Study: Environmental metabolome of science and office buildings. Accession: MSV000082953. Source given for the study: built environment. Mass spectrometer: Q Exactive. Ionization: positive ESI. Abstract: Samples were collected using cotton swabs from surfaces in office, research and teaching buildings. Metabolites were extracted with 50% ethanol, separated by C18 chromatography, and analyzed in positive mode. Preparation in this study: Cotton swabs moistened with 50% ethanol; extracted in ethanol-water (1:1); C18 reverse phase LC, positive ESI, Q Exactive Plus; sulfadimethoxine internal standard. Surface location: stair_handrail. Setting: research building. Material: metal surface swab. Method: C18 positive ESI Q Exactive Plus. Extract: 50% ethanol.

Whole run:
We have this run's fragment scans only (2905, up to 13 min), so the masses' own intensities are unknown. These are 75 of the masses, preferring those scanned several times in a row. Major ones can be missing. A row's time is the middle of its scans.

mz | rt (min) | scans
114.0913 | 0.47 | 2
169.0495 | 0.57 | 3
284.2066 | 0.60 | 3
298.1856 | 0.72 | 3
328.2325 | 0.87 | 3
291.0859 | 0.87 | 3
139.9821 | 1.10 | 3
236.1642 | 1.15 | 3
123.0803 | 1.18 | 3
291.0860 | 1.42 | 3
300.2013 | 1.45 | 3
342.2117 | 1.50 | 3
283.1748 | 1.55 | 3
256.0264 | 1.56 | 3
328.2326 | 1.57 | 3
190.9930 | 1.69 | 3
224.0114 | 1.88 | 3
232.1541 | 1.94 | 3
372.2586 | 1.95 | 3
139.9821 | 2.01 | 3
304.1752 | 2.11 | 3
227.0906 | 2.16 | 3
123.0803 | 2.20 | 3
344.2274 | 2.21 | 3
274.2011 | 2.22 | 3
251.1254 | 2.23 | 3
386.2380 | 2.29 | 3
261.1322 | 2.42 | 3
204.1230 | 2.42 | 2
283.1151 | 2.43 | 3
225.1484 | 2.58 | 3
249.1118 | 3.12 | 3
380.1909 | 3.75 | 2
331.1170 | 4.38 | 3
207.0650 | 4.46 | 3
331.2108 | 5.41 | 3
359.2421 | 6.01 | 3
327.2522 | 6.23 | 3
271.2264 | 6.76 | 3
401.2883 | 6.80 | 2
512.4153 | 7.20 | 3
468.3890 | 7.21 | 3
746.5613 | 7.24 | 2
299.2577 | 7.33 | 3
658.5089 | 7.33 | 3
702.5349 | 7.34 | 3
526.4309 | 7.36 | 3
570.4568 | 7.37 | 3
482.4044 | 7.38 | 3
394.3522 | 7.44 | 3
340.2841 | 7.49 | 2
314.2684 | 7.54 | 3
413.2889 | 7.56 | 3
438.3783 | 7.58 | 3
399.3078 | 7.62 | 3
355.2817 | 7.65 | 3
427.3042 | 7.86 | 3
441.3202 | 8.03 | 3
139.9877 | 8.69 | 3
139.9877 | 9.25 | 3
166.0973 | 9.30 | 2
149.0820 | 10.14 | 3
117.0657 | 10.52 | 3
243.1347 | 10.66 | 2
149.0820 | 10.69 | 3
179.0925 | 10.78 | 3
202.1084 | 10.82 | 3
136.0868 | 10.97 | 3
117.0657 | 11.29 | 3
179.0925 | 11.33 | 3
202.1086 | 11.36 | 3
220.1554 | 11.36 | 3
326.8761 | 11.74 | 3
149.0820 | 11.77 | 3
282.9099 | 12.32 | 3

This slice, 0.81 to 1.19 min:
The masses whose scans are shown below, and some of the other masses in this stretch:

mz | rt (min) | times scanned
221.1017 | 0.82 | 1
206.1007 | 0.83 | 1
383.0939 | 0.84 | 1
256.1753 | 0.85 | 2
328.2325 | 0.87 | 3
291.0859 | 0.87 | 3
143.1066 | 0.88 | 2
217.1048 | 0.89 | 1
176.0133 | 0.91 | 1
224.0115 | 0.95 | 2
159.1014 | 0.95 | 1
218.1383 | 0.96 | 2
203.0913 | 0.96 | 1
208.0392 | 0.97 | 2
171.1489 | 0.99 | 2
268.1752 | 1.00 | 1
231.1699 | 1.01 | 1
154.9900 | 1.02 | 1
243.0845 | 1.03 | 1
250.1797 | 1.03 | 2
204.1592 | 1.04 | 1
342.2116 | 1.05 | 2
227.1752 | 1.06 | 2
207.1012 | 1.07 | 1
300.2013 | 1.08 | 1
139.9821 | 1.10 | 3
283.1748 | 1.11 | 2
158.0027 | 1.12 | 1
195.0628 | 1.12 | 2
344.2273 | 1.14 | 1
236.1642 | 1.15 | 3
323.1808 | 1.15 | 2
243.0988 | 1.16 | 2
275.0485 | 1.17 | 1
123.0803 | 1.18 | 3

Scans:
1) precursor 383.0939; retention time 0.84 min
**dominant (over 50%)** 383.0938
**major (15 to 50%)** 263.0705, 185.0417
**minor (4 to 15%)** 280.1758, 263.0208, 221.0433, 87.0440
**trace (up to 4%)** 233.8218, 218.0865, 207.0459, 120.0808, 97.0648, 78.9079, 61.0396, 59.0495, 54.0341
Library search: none. Formula: undetermined. Low-mass fragments fit 120.0808 C8H10N+, 97.0648 C6H9O+, 87.0440 C4H7O2+, 59.0495 C3H7O+, 54.0341 C3H4N+.

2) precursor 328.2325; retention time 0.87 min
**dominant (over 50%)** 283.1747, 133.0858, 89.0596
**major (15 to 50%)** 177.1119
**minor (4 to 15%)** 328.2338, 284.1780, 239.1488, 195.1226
Tentatively CCOCCOCCOCCOCCOCCOCCO (C14H30O7, [M+NH4]+). Likely class: Organooxygen compounds.
Structure candidates for C14H30O7 [M+NH4]+, most likely first: CCOCCOCCOCCOCCOCCOCCO (0.63); none of these (0.37)
Annotated peaks: 328.2338 C14H34NO7+ precursor; 283.1747 C12H27O7+ loss of C2H7N; 239.1488 C10H23O6+ loss of C4H11NO; 195.1226 C8H19O5+; 177.1119 C8H17O4+; 133.0858 C6H13O3+; 89.0596 C4H9O2+

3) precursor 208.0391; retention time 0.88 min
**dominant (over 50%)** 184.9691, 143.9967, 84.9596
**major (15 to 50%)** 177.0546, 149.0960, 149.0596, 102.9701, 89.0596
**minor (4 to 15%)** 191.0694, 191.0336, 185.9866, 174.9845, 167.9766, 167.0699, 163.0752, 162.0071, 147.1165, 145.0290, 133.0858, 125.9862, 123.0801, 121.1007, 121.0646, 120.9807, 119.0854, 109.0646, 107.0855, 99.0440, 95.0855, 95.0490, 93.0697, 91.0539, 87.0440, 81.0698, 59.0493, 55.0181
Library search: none. Formula: undetermined. Low-mass fragments fit 89.0596 C4H9O2+, 87.0440 C4H7O2+, 59.0493 C3H7O+, 55.0181 C3H3O+.

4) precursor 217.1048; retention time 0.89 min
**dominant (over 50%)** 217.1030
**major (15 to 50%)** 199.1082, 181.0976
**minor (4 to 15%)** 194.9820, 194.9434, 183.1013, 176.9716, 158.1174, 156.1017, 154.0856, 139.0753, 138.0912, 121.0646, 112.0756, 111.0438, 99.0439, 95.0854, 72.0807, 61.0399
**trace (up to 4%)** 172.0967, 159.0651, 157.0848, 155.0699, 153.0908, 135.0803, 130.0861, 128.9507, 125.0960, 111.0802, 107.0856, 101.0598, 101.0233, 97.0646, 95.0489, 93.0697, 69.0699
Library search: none. Formula: undetermined. Neutral losses: C2H4O2 to 157.0848. Low-mass fragments fit 172.0967 C8H14NO3+, 159.0651 C7H11O4+, 155.0699 C8H11O3+, 154.0856 C8H12NO2+, 138.0912 C8H12NO+, 112.0756 C6H10NO+, 107.0856 C8H11+, 93.0697 C7H9+, 72.0807 C4H10N+.

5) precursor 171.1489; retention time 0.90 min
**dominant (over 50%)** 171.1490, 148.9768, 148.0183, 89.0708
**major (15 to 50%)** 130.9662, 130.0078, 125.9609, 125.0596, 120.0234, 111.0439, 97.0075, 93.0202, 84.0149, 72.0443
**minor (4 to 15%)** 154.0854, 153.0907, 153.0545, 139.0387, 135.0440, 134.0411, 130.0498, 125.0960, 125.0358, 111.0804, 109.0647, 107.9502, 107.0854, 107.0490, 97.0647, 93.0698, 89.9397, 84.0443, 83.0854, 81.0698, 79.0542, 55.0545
Best ion formula, uncertain: C9H19N2O+. A better scan would help confirm this. Some main peaks are unassigned, so the spectrum may be mixed.

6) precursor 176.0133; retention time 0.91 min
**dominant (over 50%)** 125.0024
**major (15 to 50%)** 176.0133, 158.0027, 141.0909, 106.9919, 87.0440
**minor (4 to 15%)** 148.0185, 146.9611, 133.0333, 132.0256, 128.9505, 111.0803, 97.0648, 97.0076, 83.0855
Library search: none. Formula: undetermined. Neutral losses: H2O to 158.0027.

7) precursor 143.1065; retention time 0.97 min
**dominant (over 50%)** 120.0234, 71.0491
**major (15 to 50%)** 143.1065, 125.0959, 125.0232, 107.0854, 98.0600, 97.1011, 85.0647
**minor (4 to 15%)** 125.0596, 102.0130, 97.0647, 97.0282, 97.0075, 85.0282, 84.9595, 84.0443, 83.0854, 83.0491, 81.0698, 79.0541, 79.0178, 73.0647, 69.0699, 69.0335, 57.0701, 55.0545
Ion formula C8H15O2+; adduct and structure open.
Annotated peaks: 143.1065 C8H15O2+ precursor; 125.0959 C8H13O+ loss of H2O; 107.0854 C8H11+ loss of 2 H2O; 97.1011 C7H13+ loss of CH2O2; 97.0647 C6H9O+ loss of C2H6O; 85.0647 C5H9O+ loss of C3H6O; 85.0282 C4H5O2+ loss of C4H10; 83.0854 C6H11+ loss of C2H4O2; 83.0491 C5H7O+ loss of C3H8O; 81.0698 C6H9+ loss of C2H6O2; 79.0541 C6H7+; 73.0647 C4H9O+ loss of C4H6O; 71.0491 C4H7O+ loss of C4H8O; 69.0699 C5H9+ loss of C3H6O2; 69.0335 C4H5O+ loss of C4H10O; 57.0701 C4H9+ loss of C4H6O2; 55.0545 C4H7+ loss of C4H8O2

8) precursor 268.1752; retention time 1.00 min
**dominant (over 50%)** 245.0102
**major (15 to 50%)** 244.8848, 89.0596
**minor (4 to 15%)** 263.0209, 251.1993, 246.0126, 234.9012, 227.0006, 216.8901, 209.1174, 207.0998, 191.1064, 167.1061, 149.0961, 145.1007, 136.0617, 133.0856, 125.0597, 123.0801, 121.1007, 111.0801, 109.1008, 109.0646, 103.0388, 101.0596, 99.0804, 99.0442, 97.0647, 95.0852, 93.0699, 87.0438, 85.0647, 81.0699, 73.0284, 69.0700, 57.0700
Best ion formula, uncertain: C11H26NO6+. A better scan would help confirm this.

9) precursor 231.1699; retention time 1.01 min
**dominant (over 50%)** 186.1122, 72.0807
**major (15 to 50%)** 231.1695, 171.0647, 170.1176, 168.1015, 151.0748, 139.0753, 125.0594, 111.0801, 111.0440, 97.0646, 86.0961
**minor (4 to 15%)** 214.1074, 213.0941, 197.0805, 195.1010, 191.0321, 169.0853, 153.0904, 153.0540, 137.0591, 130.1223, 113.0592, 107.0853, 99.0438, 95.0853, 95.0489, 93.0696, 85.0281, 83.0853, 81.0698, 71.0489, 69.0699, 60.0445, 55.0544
Best ion formula, uncertain: C11H23N2O3+.
Annotated peaks: 231.1695 C11H23N2O3+ precursor; 186.1122 C9H16NO3+ loss of C2H7N; 170.1176 C9H16NO2+ loss of C2H7NO; 168.1015 C9H14NO2+; 153.0904 C9H13O2+; 139.0753 C8H11O2+; 130.1223 C7H16NO+; 125.0594 C7H9O2+; 113.0592 C6H9O2+; 111.0801 C7H11O+; 111.0440 C6H7O2+; 107.0853 C8H11+; 99.0438 C5H7O2+; 97.0646 C6H9O+; 95.0853 C7H11+; 95.0489 C6H7O+; 93.0696 C7H9+; 86.0961 C5H12N+; 85.0281 C4H5O2+; 83.0853 C6H11+; 81.0698 C6H9+; 72.0807 C4H10N+; 71.0489 C4H7O+; 69.0699 C5H9+; 60.0445 C2H6NO+; 55.0544 C4H7+

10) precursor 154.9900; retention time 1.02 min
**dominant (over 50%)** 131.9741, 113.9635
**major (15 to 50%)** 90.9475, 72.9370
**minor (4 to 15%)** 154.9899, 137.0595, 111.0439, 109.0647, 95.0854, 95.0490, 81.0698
Likely inorganic or metal-containing ion.

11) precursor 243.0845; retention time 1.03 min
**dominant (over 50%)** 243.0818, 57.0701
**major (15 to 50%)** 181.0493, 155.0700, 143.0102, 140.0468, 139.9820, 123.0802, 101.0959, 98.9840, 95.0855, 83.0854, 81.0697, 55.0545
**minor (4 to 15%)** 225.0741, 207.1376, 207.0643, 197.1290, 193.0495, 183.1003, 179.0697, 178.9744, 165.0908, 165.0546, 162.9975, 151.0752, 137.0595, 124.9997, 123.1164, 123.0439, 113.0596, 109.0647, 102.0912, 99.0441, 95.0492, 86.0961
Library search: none. Formula: undetermined. Neutral losses: H2O to 225.0741, 2 H2O to 207.0643, CH2O2 + H2O to 179.0697. Low-mass fragments fit 155.0700 C8H11O3+, 151.0752 C9H11O2+, 123.0802 C8H11O+, 123.0439 C7H7O2+, 113.0596 C6H9O2+, 109.0647 C7H9O+, 101.0959 C6H13O+, 99.0441 C5H7O2+, 95.0855 C7H11+, 95.0492 C6H7O+, 83.0854 C6H11+, 81.0697 C6H9+, 57.0701 C4H9+, 55.0545 C4H7+.

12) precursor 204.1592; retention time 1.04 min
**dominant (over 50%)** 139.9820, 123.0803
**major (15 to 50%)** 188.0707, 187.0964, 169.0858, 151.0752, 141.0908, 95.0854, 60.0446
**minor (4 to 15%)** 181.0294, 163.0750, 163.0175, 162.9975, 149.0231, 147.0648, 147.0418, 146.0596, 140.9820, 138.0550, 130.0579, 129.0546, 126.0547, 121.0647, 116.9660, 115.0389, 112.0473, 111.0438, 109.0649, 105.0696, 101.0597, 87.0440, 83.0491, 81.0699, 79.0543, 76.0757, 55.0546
Best ion formula, uncertain: C10H22NO3+. A better scan would help confirm this. Some main peaks are unassigned, so the spectrum may be mixed.

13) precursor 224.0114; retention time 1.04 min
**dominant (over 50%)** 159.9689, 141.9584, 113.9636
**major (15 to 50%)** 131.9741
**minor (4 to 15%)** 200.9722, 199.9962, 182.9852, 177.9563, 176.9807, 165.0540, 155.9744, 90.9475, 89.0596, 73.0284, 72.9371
Likely iron adduct ion: FeC7H10N3O2+.

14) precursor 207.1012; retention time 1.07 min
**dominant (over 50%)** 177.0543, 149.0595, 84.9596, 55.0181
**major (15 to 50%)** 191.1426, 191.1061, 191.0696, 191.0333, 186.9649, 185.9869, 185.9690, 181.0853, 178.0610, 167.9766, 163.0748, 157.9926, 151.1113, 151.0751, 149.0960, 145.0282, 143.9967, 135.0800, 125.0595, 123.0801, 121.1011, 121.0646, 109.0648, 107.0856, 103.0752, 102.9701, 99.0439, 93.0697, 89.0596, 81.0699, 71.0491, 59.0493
Likely calcium adduct ion: CaC6H19N2O3+.

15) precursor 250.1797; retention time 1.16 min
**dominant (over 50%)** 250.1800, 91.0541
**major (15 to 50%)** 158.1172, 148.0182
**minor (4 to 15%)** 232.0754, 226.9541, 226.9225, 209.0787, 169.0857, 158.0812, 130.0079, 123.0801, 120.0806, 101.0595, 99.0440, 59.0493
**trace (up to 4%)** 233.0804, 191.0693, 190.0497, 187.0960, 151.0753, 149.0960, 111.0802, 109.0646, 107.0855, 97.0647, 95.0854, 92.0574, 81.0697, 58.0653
Likely formula C15H24NO2 ([M]+, ion C15H24NO2+).
Structure candidates for C15H24NO2 [M]+, most likely first: trimethyl-(5-oxo-5-phenylmethoxypentyl)azanium, C[N+](C)(C)CCCCC(=O)OCc1ccccc1 (0.13); C[N+](C)(CCCCCC(=O)O)Cc1ccccc1 (in silico) (0.04); none of these (0.83)
Annotated peaks: 250.1800 C15H24NO2+ precursor; 158.1172 C8H16NO2+ loss of C7H8; 151.0753 C9H11O2+ loss of C6H13N; 149.0960 C10H13O+; 123.0801 C8H11O+; 120.0806 C8H10N+; 111.0802 C7H11O+; 109.0646 C7H9O+; 107.0855 C8H11+; 101.0595 C5H9O2+; 99.0440 C5H7O2+; 97.0647 C6H9O+; 95.0854 C7H11+; 91.0541 C7H7+; 81.0697 C6H9+; 59.0493 C3H7O+; 58.0653 C3H8N+

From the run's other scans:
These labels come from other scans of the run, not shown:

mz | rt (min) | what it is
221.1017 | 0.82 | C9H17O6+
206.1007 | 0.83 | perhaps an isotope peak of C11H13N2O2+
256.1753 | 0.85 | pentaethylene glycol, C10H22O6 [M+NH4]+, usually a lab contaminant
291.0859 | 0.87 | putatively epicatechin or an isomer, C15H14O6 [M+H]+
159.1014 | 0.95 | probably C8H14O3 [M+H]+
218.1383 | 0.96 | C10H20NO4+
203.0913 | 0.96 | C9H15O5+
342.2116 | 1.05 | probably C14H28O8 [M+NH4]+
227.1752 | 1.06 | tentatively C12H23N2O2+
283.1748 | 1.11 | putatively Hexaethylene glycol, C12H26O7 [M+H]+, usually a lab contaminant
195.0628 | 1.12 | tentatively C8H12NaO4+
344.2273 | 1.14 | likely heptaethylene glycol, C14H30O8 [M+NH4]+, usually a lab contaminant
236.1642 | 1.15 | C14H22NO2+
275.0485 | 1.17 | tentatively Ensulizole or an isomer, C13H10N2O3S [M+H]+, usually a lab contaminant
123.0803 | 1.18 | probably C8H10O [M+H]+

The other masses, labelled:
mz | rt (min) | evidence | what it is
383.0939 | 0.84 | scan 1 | no label
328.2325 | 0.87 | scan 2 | tentatively CCOCCOCCOCCOCCOCCOCCO, C14H30O7 [M+NH4]+, usually a lab contaminant
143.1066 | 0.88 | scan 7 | C8H15O2+
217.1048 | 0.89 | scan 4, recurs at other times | no label (perhaps background, or a peak's tail)
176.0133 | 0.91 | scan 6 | no label
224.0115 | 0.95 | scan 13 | probably an iron adduct ion
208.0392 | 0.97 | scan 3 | no label
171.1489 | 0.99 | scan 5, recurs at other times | tentatively C9H19N2O+ (the spectrum may be mixed) (perhaps background, or a peak's tail)
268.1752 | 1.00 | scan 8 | tentatively C11H26NO6+
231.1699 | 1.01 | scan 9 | tentatively C11H23N2O3+
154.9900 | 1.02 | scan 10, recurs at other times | probably an inorganic or metal-containing ion (perhaps background, or a peak's tail)
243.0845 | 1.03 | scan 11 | no label
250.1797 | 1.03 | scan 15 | probably C15H24NO2 [M]+
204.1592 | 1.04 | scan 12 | tentatively C10H22NO3+ (the spectrum may be mixed)
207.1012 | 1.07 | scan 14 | probably a calcium adduct ion
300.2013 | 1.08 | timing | probably [M+NH4]+ of the molecule that gives 283.1748 (putatively Hexaethylene glycol), usually a lab contaminant
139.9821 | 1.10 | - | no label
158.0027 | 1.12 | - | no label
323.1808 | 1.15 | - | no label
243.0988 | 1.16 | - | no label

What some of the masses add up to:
- At 1.11 min, 2 masses probably come from one molecule, putatively Hexaethylene glycol (C12H26O7), usually a lab contaminant: 283.1748 [M+H]+ and 300.2013 [M+NH4]+.